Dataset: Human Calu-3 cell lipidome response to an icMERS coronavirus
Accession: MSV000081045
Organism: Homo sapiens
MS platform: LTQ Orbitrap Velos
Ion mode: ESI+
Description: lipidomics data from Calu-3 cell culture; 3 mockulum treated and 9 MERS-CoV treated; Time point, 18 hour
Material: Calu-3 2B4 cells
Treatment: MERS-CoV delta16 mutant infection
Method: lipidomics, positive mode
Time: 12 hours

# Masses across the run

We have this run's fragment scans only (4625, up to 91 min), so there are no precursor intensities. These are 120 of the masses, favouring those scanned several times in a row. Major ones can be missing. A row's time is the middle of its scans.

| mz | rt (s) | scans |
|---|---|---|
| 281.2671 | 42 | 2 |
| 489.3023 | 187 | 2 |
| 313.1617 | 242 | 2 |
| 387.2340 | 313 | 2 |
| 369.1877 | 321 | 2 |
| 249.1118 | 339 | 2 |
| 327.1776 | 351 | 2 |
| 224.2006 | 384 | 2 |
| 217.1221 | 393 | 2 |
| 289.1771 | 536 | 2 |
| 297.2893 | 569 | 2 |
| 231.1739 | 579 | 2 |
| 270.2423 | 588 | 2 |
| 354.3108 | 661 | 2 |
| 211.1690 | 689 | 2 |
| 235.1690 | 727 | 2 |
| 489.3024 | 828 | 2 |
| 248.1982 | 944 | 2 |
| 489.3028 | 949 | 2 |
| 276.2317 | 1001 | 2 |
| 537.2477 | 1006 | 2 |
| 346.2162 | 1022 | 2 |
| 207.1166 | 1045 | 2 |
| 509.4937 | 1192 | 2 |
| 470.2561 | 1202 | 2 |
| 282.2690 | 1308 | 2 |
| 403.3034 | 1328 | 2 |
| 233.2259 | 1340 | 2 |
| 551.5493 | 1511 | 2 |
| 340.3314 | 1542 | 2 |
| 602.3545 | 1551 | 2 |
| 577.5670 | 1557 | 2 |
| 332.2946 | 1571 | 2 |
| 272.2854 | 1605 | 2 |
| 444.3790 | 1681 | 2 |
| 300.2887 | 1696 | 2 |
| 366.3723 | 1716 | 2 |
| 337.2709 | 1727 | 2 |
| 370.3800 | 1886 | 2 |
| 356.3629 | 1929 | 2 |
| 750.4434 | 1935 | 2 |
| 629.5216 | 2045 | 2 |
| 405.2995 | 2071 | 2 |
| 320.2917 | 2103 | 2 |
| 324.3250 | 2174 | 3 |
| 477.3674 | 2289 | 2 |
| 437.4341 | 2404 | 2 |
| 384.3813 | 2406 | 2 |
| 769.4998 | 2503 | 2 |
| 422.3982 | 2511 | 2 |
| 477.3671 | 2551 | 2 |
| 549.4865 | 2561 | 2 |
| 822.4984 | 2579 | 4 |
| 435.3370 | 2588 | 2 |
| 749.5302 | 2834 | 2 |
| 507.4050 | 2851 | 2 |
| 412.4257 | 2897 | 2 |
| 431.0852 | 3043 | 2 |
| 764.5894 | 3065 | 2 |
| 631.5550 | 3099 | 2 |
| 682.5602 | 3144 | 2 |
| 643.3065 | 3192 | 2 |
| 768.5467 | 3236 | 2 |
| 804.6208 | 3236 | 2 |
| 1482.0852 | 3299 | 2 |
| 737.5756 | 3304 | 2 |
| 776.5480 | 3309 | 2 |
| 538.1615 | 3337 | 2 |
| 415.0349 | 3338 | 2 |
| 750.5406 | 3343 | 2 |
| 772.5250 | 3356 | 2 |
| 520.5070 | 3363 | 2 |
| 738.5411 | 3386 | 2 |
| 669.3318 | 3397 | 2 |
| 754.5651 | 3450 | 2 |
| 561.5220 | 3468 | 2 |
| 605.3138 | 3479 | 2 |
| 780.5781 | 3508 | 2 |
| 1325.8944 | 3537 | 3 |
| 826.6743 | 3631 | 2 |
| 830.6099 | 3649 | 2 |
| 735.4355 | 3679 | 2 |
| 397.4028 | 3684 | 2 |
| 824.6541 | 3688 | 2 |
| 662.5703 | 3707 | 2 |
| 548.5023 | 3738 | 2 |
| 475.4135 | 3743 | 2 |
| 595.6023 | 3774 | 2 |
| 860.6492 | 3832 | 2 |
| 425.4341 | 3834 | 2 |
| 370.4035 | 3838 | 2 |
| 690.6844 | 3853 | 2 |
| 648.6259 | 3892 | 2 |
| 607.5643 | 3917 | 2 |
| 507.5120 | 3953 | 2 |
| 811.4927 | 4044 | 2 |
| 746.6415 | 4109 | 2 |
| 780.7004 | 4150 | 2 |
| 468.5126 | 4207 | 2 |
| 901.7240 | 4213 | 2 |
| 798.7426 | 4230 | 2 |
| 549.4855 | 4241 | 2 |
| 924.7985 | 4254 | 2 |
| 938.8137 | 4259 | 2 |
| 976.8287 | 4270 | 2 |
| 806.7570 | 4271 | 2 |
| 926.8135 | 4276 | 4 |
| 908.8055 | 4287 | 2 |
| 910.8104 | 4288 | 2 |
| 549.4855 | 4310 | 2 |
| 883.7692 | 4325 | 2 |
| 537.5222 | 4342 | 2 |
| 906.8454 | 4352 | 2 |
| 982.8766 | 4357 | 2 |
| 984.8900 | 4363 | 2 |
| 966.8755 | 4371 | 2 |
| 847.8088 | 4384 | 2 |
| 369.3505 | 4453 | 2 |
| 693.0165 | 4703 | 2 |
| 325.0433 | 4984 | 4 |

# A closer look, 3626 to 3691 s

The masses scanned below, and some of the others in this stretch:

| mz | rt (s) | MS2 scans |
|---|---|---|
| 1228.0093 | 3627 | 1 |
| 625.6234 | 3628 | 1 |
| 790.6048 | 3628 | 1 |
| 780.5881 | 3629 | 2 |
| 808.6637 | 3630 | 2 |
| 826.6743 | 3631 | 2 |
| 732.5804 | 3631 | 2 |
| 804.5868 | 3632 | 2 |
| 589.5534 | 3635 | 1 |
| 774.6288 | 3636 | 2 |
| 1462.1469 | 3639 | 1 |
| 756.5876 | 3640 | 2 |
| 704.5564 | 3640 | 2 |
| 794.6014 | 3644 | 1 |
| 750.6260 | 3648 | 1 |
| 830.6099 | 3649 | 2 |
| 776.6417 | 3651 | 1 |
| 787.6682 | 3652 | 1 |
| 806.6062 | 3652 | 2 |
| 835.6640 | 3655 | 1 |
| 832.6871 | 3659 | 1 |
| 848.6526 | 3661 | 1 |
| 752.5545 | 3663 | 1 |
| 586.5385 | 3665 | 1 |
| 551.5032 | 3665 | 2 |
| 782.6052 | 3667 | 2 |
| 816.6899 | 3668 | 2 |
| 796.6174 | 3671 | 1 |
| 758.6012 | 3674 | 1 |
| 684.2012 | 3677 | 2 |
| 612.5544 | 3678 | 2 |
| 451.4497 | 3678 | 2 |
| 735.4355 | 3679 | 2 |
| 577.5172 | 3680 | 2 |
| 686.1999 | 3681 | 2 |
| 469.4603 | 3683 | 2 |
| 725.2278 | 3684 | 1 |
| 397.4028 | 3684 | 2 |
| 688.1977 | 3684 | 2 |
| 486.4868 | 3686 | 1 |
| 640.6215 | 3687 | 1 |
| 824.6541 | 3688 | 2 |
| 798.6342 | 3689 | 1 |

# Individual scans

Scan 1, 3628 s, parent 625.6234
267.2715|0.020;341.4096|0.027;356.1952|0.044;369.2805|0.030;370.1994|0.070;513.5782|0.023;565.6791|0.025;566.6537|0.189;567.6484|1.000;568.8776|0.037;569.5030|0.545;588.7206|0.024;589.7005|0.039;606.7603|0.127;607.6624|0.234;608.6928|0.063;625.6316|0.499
Likely inorganic or metal-containing ion. A better scan would help confirm this.

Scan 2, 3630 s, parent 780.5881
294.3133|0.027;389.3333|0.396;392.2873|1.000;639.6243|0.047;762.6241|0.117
Ion formula probably C45H83NO7P+.

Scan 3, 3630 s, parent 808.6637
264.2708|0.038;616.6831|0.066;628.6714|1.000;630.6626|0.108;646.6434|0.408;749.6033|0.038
Composition C48H90NO8+; not identified further. A better scan would help confirm this.

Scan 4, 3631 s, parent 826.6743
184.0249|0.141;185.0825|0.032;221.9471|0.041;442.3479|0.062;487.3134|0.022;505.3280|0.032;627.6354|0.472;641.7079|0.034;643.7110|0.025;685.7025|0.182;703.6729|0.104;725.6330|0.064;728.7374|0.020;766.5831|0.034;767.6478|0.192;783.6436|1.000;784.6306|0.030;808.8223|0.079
Ion formula probably C48H92NO9+. A better scan would help confirm this. Much of the strong signal is not assigned to this ion.

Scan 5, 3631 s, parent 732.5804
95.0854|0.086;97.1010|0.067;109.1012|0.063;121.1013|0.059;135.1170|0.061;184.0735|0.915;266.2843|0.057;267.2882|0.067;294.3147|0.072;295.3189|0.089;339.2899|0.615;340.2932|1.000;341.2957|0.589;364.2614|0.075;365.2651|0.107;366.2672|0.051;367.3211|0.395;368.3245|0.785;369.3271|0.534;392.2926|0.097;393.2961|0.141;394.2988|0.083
Low-mass fragments fit 135.1170 C10H15+, 121.1013 C9H13+, 109.1012 C8H13+, 97.1010 C7H13+, 95.0854 C7H11+. No formula scored well. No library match.

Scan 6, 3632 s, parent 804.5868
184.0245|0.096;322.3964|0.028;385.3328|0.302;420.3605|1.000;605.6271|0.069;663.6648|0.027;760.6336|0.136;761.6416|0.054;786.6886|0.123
Composition C47H83NO7P+; not identified further. Likely class: Glycerophospholipids. A better scan would help confirm this.
Fragment ions: m/z 385.3328 C23H45O4+; m/z 420.3605 C23H51NO3P+

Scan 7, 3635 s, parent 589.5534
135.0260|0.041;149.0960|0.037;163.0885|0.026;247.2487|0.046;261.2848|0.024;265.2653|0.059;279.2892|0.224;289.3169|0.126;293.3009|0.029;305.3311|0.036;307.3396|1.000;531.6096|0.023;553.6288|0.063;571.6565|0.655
Composition C39H73O3+; not identified further. A better scan would help confirm this.

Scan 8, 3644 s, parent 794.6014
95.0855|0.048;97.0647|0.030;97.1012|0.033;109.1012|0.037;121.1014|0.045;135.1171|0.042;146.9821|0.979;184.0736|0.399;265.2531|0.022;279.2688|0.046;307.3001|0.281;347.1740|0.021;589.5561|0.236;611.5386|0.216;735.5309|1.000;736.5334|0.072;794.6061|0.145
Tentatively the lipid PC O-36:2 (C44H86NO7P, [M+Na]+).
Fragment ions: m/z 95.0855 C7H11+; m/z 121.1014 C9H13+; m/z 135.1171 C10H15+; m/z 146.9821 C2H5NaO4P+; m/z 279.2688 C19H35O+; m/z 307.3001 C21H39O+; m/z 735.5309 C41H77NaO7P+ (loss of C3H9N); m/z 794.6061 precursor

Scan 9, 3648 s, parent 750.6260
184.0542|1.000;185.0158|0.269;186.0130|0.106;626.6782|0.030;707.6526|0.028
Ion formula probably C42H87NO7P+. The selected precursor is its M+2 isotope peak.

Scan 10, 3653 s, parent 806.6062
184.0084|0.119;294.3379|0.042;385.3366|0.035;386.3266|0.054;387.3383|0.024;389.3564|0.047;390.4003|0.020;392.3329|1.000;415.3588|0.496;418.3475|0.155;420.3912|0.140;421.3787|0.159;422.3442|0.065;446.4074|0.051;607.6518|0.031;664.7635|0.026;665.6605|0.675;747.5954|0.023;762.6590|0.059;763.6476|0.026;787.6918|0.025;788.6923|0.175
Composition C47H85NO7P+; not identified further. Likely class: Glycerophospholipids. A better scan would help confirm this.
Fragment ions: m/z 386.3266 C22H44NO4+; m/z 392.3329 C28H42N+; m/z 415.3588 C28H47O2+; m/z 418.3475 C30H44N+

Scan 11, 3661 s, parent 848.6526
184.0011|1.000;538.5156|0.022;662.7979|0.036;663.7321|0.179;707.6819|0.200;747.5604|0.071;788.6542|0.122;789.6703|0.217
Ion formula probably C50H91NO7P+. A better scan would help confirm this.
Fragment ions: m/z 184.0011 C3H7NO6P+

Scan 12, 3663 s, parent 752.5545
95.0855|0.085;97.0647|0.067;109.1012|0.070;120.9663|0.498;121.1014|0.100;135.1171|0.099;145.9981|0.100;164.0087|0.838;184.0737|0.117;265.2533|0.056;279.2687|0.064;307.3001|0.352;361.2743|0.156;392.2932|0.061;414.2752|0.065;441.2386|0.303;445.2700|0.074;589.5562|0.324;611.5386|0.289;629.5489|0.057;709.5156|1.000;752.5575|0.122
Ion formula probably C41H80NNaO7P+. This ion alone may not settle the call.
Fragment ions: m/z 95.0855 C7H11+; m/z 97.0647 C6H9O+; m/z 109.1012 C8H13+; m/z 121.1014 C9H13+; m/z 135.1171 C10H15+; m/z 145.9981 C2H6NNaO3P+; m/z 164.0087 C2H8NNaO4P+; m/z 265.2533 C18H33O+; m/z 279.2687 C19H35O+; m/z 307.3001 C21H39O+; m/z 361.2743 C23H37O3+; m/z 414.2752 C20H42NNaO4P+; m/z 441.2386 C21H39NaO6P+; m/z 445.2700 C21H43NaO6P+; m/z 611.5386 C39H72NaO3+; m/z 629.5489 C39H74NaO4+; m/z 709.5156 C39H75NaO7P+ (loss of C2H5N); m/z 752.5575 precursor

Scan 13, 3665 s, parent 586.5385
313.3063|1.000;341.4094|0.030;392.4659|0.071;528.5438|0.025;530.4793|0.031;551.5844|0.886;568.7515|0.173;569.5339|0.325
Composition C35H72NO5+; not identified further. A better scan would help confirm this. Much of the strong signal is not assigned to this ion.

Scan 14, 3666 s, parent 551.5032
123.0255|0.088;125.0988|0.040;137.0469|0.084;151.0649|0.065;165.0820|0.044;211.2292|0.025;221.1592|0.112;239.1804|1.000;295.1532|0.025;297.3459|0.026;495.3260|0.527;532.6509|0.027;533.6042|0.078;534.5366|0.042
Composition C35H67O4+; not identified further. Likely class: Glycerolipids. A better scan would help confirm this.
Fragment ions: m/z 239.1804 C18H23+

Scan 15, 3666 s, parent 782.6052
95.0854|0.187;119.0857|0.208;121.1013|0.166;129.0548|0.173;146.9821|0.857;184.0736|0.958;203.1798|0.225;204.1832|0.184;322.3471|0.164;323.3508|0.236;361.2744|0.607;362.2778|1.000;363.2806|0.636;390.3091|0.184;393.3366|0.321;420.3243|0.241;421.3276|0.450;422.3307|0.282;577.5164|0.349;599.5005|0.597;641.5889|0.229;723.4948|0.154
Composition C45H85NO7P+; not identified further. Likely class: Glycerophospholipids.
Fragment ions: m/z 95.0854 C7H11+; m/z 119.0857 C9H11+; m/z 121.1013 C9H13+; m/z 129.0548 C6H9O3+; m/z 184.0736 C5H15NO4P+; m/z 203.1798 C15H23+; m/z 322.3471 C22H44N+; m/z 361.2744 C23H37O3+; m/z 393.3366 C25H45O3+; m/z 420.3243 C22H47NO4P+; m/z 641.5889 C43H77O3+

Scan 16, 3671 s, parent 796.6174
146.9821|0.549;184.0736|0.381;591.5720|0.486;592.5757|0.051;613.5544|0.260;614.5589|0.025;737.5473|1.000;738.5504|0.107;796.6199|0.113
Ion formula probably C44H88NNaO7P+. Likely class: Glycerophospholipids.
Fragment ions: m/z 146.9821 C2H5NaO4P+; m/z 591.5720 C39H75O3+; m/z 737.5473 C41H79NaO7P+ (loss of C3H9N); m/z 796.6199 precursor

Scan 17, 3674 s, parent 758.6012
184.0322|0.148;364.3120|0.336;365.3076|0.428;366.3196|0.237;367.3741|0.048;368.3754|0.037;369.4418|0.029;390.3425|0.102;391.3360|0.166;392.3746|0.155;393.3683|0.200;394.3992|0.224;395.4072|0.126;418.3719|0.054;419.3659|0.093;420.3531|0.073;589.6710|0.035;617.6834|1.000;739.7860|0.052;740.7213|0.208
Ion formula probably C43H85NO7P+. A better scan would help confirm this. Much of the strong signal is not assigned to this ion.

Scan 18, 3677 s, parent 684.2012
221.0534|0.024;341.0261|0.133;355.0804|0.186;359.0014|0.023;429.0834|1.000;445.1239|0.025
Likely siloxane background ion. A better scan would help confirm this.

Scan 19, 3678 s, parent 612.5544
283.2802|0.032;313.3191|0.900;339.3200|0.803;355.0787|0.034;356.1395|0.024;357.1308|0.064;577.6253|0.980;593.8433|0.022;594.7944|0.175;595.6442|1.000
Ion formula probably C37H74NO5+. A better scan would help confirm this. Much of the strong signal is not assigned to this ion.

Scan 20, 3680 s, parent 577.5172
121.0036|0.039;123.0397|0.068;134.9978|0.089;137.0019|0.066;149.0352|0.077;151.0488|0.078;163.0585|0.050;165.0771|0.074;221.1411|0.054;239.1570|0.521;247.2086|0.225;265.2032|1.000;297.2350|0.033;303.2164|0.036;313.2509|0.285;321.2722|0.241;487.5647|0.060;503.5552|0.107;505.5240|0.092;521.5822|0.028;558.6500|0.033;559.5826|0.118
Ion formula probably C37H69O4+. A better scan would help confirm this.

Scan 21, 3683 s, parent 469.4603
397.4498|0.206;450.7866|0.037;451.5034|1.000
Ion formula probably C30H61O3+. A better scan would help confirm this. Much of the strong signal is not assigned to this ion.

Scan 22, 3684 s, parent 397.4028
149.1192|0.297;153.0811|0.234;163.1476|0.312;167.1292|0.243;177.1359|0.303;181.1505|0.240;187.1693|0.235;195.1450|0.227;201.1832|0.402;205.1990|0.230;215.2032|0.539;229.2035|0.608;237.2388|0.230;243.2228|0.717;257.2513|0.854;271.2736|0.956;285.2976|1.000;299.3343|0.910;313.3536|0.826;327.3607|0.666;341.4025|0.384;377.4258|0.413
Ion formula probably C26H53O2+. Much of the strong signal is not assigned to this ion.

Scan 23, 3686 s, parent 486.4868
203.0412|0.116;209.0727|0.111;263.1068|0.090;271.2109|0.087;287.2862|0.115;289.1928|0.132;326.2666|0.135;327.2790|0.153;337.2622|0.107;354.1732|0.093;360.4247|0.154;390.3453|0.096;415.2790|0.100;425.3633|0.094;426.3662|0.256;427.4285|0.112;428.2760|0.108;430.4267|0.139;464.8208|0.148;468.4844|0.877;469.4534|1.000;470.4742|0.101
Ion formula probably C30H64NO3+.

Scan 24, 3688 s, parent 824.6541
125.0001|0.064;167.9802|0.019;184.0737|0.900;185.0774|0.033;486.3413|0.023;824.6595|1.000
ether phosphatidylcholine; PC O-40:4; C48H90NO7P; [M+H]+.
Fragment ions: m/z 125.0001 C2H6O4P+; m/z 184.0737 C5H15NO4P+; m/z 824.6595 precursor

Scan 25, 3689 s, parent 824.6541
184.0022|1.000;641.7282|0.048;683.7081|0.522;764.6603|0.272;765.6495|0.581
Composition C48H91NO7P+; not identified further. A better scan would help confirm this.

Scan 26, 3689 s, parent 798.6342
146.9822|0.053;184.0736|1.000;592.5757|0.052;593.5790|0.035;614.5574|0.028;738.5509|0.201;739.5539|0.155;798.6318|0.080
Tentatively the lipid PC O-38:3 (C46H88NO7P, [M+H]+). A better scan would help confirm this.
Fragment ions: m/z 184.0736 C5H15NO4P+; m/z 798.6318 precursor

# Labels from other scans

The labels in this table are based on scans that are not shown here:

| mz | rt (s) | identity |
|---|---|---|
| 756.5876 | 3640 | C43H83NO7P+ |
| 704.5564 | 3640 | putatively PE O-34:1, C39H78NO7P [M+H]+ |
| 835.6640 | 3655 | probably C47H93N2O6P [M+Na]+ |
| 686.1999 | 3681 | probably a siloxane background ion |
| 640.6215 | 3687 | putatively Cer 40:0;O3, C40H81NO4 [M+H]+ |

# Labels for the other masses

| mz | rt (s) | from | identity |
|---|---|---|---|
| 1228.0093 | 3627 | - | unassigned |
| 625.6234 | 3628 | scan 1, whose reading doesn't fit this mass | unassigned |
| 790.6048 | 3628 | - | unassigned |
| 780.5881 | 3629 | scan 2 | tentatively C45H83NO7P+ |
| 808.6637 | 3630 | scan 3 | probably C48H90NO8+ |
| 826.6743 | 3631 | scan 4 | tentatively C48H92NO9+ (the spectrum may be mixed) |
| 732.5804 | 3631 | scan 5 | unassigned |
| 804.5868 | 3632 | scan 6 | probably C47H83NO7P+ |
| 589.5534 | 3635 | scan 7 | probably C39H73O3+ |
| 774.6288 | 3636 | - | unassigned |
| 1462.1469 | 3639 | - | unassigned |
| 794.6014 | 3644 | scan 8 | tentatively PC O-36:2, C44H86NO7P [M+Na]+ |
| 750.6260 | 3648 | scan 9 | perhaps an isotope peak of C42H87NO7P+ |
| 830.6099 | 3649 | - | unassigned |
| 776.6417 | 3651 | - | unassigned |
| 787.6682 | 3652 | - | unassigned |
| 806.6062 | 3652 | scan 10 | probably C47H85NO7P+ |
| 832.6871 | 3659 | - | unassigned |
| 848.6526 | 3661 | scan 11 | tentatively C50H91NO7P+ |
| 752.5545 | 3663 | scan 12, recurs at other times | tentatively C41H80NNaO7P+ (perhaps background, or a peak's tail) |
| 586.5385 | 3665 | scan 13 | probably C35H72NO5+ (the spectrum may be mixed) |
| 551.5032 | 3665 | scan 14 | probably C35H67O4+ |
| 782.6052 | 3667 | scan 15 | C45H85NO7P+ |
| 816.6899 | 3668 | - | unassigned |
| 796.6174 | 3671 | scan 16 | tentatively C44H88NNaO7P+ |
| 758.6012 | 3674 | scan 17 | tentatively C43H85NO7P+ (the spectrum may be mixed) |
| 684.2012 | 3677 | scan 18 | probably a siloxane background ion |
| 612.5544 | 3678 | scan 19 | tentatively C37H74NO5+ (the spectrum may be mixed) |
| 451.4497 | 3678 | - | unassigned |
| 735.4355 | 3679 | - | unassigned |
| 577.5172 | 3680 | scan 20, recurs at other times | tentatively C37H69O4+ (perhaps background, or a peak's tail) |
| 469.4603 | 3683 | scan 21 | tentatively C30H61O3+ (the spectrum may be mixed) |
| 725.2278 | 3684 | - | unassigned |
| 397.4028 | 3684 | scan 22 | tentatively C26H53O2+ (the spectrum may be mixed) |
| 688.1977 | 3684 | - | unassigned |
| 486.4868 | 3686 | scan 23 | tentatively C30H64NO3+ |
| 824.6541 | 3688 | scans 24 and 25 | PC O-40:4, C48H90NO7P [M+H]+ |
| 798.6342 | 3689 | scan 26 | tentatively PC O-38:3, C46H88NO7P [M+H]+ |